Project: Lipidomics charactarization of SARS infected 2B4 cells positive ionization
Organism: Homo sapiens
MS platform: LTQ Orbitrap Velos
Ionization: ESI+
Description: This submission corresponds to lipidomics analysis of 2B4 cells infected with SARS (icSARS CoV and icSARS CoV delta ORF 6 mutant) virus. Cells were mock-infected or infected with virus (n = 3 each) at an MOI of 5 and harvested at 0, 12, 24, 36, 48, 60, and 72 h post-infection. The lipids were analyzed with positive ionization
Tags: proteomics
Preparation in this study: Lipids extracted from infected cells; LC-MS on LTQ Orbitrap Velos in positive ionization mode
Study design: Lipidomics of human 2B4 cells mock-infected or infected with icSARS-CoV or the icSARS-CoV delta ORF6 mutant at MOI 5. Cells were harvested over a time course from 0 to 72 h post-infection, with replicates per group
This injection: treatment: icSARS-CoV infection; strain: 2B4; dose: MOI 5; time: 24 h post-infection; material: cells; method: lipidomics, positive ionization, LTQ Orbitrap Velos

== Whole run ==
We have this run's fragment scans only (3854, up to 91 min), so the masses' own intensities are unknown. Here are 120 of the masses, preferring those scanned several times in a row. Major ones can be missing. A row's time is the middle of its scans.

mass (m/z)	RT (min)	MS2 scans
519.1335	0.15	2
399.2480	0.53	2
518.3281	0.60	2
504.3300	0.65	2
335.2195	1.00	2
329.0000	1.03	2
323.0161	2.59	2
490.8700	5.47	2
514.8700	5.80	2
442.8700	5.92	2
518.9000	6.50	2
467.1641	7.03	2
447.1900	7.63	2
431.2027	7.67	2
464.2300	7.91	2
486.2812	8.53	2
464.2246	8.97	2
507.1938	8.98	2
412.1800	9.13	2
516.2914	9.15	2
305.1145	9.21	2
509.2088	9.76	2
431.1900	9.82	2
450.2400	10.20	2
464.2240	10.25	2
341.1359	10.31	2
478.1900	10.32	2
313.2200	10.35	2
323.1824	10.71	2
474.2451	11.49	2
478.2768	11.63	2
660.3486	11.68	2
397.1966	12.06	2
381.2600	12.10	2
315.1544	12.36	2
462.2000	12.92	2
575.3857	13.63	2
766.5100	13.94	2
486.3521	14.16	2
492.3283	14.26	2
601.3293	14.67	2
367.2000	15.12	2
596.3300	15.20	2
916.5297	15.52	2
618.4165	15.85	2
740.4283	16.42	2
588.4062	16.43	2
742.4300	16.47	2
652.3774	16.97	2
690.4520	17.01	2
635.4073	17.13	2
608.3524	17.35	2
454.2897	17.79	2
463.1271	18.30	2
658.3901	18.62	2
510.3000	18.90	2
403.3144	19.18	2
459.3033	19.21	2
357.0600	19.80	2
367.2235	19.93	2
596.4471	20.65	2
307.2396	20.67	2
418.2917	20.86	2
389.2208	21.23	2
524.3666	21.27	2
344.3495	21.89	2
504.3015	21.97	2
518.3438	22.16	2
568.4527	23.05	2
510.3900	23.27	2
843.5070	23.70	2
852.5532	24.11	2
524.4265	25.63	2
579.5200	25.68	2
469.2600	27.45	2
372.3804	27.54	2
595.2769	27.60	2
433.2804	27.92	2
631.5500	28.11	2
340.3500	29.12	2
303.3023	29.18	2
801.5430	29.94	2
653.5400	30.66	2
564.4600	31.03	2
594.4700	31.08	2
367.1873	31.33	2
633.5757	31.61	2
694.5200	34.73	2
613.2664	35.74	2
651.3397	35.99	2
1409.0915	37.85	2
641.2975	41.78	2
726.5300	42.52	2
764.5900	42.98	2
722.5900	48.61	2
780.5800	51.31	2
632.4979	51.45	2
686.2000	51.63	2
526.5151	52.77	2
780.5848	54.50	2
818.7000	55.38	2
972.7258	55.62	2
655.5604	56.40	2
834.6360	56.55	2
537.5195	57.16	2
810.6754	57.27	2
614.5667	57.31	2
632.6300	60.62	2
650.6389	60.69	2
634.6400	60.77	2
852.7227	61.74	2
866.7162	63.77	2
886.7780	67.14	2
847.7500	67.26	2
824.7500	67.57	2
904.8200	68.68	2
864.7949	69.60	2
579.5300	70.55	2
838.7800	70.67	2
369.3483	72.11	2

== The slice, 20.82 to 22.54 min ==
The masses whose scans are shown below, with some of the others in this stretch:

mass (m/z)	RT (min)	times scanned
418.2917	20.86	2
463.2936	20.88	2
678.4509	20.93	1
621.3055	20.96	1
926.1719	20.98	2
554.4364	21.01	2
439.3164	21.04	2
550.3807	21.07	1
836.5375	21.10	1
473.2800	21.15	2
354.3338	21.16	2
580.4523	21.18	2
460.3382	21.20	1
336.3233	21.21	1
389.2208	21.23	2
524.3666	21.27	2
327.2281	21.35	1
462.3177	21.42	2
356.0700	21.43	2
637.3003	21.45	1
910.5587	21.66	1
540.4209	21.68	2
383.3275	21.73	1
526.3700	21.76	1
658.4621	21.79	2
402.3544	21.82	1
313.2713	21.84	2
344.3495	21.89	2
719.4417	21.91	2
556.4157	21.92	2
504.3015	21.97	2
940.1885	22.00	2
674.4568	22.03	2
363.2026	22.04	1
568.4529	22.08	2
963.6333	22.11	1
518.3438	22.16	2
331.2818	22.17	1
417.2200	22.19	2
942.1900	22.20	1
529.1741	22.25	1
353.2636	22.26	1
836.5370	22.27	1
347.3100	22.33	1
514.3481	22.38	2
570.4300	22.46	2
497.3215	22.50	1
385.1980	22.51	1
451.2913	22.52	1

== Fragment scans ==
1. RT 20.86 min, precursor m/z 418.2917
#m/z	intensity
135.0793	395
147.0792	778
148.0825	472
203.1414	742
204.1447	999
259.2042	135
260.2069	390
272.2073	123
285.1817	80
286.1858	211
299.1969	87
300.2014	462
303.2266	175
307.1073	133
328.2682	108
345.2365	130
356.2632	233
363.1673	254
Best ion formula, uncertain: C25H40NO4+. Some main peaks are unassigned, so the spectrum may be mixed.

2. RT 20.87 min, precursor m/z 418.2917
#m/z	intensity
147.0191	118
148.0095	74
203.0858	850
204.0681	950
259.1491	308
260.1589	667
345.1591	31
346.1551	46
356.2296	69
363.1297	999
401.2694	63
The ion is C25H40NO4+. A better scan would help confirm this. Some main peaks are unassigned, so the spectrum may be mixed.

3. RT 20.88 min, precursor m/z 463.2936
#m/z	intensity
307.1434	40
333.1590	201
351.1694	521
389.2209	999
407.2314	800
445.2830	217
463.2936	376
Precursor loses H2O to 445.2830, C4H8 to 407.2314. Formula candidates: C27H44O4P+ 0.53; C32H40NaO+ 0.08. Under C27H44O4P+: assigned ions: 445.2830 C27H42O3P+, 407.2314 C23H36O4P+, 389.2209 C23H34O3P+, 351.1694 C19H28O4P+, 333.1590 C19H26O3P+, 307.1434 C17H24O3P+.

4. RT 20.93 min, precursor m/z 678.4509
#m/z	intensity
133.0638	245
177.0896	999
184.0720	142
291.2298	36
Best ion formula, uncertain: C38H64NO9+.
Annotated peaks: 133.0638: C9H9O+; 177.0896: C11H13O2+

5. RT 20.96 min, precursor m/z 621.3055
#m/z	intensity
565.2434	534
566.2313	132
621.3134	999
Precursor loses C4H8 to 565.2434. Formula candidates: C29H49O14+ 0.14.

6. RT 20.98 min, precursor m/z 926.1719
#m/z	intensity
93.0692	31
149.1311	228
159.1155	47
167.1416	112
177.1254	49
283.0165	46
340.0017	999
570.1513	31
Fragments with one fitting formula: 167.1416 C11H19O+, 149.1311 C11H17+.

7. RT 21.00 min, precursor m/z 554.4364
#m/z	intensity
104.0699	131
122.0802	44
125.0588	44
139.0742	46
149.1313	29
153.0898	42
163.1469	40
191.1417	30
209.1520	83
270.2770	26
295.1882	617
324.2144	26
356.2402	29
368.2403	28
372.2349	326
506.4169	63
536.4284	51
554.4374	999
Best ion formula, uncertain: C32H60NO6+. A better scan would help confirm this.
Annotated peaks: 104.0699: C4H10NO2+; 122.0802: C4H12NO3+; 125.0588: C7H9O2+; 139.0742: C8H11O2+; 149.1313: C11H17+; 153.0898: C9H13O2+; 163.1469: C12H19+; 191.1417: C13H19O+; 209.1520: C13H21O2+; 270.2770: C17H36NO+; 295.1882: C17H27O4+; 324.2144: C18H30NO4+; 356.2402: C19H34NO5+; 368.2403: C20H34NO5+; 372.2349: C19H34NO6+; 506.4169: C31H56NO4+ loss of CH4O2; 536.4284: C32H58NO5+ loss of H2O; 554.4374: precursor

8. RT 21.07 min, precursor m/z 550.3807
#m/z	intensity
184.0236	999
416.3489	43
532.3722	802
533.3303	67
Best ion formula, uncertain: C28H57NO7P+. A better scan would help confirm this.

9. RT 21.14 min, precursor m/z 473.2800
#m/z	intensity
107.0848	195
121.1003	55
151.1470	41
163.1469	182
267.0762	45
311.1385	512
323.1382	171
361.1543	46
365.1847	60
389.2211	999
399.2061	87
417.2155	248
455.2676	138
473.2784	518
Fragments with one fitting formula: 163.1469 C12H19+, 121.1003 C9H13+, 107.0848 C8H11+.

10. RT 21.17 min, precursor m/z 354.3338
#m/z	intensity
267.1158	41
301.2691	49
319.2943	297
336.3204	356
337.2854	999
Best ion formula, uncertain: C22H44NO2+. Some main peaks are unassigned, so the spectrum may be mixed.

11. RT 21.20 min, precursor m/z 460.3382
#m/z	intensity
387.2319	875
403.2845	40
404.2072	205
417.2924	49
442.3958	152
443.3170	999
Best ion formula, uncertain: C28H46NO4+. A better scan would help confirm this. Some main peaks are unassigned, so the spectrum may be mixed.

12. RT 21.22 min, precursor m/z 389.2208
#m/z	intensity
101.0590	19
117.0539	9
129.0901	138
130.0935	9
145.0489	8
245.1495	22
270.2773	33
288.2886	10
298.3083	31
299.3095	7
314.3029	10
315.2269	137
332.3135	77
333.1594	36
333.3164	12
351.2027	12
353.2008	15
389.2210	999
Precursor loses 2 H2O to 353.2008, C4H8 to 333.1594. Fragments with one fitting formula: 129.0901 C7H13O2+, 117.0539 C5H9O3+, 101.0590 C5H9O2+.

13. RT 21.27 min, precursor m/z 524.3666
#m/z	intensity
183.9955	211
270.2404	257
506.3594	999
Best ion formula, uncertain: C26H55NO7P+. A better scan would help confirm this.

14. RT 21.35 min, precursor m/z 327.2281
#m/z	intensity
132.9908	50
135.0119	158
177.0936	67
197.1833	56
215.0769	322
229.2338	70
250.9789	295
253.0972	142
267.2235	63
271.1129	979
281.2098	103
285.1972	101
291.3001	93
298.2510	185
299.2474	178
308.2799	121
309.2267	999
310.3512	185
Best ion formula, uncertain: C22H31O2+. A better scan would help confirm this. Some main peaks are unassigned, so the spectrum may be mixed.

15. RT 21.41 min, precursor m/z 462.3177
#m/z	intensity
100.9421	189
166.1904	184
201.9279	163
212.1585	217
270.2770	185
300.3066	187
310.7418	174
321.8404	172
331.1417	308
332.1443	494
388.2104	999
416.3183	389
Best ion formula, uncertain: C27H44NO5+. A better scan would help confirm this.

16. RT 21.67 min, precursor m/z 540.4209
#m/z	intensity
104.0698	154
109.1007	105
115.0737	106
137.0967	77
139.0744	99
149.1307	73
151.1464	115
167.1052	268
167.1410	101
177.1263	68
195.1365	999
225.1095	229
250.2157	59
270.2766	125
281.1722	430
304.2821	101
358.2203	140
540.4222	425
Best ion formula, uncertain: C31H58NO6+.
Annotated peaks: 104.0698: C4H10NO2+; 109.1007: C8H13+; 115.0737: C6H11O2+; 139.0744: C8H11O2+; 149.1307: C11H17+; 151.1464: C11H19+; 167.1052: C10H15O2+; 167.1410: C11H19O+; 177.1263: C12H17O+; 195.1365: C12H19O2+; 225.1095: C12H17O4+; 250.2157: C16H28NO+; 270.2766: C17H36NO+; 281.1722: C16H25O4+; 304.2821: C17H38NO3+; 358.2203: C18H32NO6+; 540.4222: precursor

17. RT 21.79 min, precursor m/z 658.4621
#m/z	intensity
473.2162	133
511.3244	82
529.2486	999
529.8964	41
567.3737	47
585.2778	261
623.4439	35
The ion is C39H64NO7+. A better scan would help confirm this. Some main peaks are unassigned, so the spectrum may be mixed.

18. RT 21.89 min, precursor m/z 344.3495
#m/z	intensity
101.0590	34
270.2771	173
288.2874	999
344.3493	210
Best ion formula, uncertain: C21H46NO2+.
Annotated peaks: 270.2771: C17H36NO+ loss of C4H10O; 288.2874: C17H38NO2+ loss of C4H8; 344.3493: precursor

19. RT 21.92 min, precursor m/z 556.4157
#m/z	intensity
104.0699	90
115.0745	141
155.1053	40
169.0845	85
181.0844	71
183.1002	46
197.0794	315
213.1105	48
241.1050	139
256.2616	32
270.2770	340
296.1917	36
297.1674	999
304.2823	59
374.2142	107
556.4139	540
Best ion formula, uncertain: C31H58NO7+.
Annotated peaks: 104.0699: C4H10NO2+; 115.0745: C6H11O2+; 169.0845: C9H13O3+; 181.0844: C10H13O3+; 183.1002: C10H15O3+; 197.0794: C10H13O4+; 213.1105: C11H17O4+; 241.1050: C12H17O5+; 270.2770: C17H36NO+; 297.1674: C16H25O5+; 304.2823: C17H38NO3+; 374.2142: C18H32NO7+; 556.4139: precursor

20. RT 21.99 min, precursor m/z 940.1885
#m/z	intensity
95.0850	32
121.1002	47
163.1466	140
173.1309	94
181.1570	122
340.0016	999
Fragments with one fitting formula: 173.1309 C13H17+, 163.1466 C12H19+.

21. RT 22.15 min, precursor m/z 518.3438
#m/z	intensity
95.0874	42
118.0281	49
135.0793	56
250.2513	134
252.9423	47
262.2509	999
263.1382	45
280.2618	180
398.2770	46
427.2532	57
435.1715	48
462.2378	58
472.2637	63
Formula candidates: C30H48NO6+ 0.60. Under C30H48NO6+: assigned ions: 280.2618 C18H34NO+, 262.2509 C18H32N+, 250.2513 C17H32N+, 135.0793 C9H11O+, 118.0281 C7H4NO+.

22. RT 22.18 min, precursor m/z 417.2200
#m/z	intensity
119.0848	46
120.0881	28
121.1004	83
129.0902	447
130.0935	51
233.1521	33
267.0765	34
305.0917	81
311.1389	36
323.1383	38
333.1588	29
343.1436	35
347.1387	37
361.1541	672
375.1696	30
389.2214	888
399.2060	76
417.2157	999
Fragments with one fitting formula: 129.0902 C7H13O2+, 121.1004 C9H13+, 119.0848 C9H11+.

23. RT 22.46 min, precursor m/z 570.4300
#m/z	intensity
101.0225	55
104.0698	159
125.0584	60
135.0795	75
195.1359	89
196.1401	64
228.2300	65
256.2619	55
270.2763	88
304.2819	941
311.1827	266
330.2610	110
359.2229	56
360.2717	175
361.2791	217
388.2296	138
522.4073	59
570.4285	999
Fragments with one fitting formula: 135.0795 C9H11O+, 104.0698 C4H10NO2+, 101.0225 C4H5O3+. Formula candidates: C32H60NO7+ 0.27.

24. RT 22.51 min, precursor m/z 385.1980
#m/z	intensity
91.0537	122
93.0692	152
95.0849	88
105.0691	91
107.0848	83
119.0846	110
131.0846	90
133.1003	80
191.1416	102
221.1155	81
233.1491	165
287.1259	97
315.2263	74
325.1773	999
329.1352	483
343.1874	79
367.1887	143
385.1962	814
The ion is C23H29O5+.
Annotated peaks: 91.0537: C7H7+; 93.0692: C7H9+; 95.0849: C7H11+; 105.0691: C8H9+; 107.0848: C8H11+; 119.0846: C9H11+; 131.0846: C10H11+; 133.1003: C10H13+; 191.1416: C13H19O+; 221.1155: C13H17O3+; 287.1259: C17H19O4+ loss of C6H10O; 325.1773: C21H25O3+ loss of C2H4O2; 329.1352: C19H21O5+ loss of C4H8; 343.1874: C21H27O4+ loss of C2H2O; 367.1887: C23H27O4+ loss of H2O; 385.1962: precursor

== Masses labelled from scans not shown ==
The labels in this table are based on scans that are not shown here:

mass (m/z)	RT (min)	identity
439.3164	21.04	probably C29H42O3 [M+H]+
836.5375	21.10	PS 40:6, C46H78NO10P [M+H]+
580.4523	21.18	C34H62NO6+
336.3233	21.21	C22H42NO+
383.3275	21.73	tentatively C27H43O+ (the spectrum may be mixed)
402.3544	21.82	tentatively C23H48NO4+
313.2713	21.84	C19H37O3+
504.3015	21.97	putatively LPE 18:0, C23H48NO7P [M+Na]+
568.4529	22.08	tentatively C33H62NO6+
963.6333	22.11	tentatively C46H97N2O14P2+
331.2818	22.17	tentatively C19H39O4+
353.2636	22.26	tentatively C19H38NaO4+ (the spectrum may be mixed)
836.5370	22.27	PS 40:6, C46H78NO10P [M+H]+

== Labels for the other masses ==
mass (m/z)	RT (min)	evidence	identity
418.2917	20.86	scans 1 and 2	tentatively C25H40NO4+ (the spectrum may be mixed)
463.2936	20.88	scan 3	unknown
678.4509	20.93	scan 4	tentatively C38H64NO9+
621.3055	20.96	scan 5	unknown
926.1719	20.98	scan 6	unknown
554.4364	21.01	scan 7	tentatively C32H60NO6+
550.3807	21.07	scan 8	tentatively C28H57NO7P+
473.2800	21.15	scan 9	unknown
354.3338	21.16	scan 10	tentatively C22H44NO2+ (the spectrum may be mixed)
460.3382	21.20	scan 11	tentatively C28H46NO4+ (the spectrum may be mixed)
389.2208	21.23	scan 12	unknown
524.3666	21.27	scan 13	tentatively C26H55NO7P+
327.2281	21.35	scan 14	tentatively C22H31O2+ (the spectrum may be mixed)
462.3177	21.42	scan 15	tentatively C27H44NO5+
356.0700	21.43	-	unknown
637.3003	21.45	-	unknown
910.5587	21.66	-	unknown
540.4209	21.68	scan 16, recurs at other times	tentatively C31H58NO6+ (perhaps background, or a peak's tail)
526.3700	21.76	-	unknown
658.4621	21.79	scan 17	probably C39H64NO7+ (the spectrum may be mixed)
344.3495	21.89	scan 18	tentatively C21H46NO2+
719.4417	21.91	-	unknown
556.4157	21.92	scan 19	tentatively C31H58NO7+
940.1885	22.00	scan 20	unknown
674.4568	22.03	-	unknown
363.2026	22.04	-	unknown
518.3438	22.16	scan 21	unknown
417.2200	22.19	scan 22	unknown
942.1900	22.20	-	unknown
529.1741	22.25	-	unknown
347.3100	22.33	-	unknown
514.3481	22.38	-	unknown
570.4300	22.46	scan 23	unknown
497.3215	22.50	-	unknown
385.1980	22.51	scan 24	C23H29O5+
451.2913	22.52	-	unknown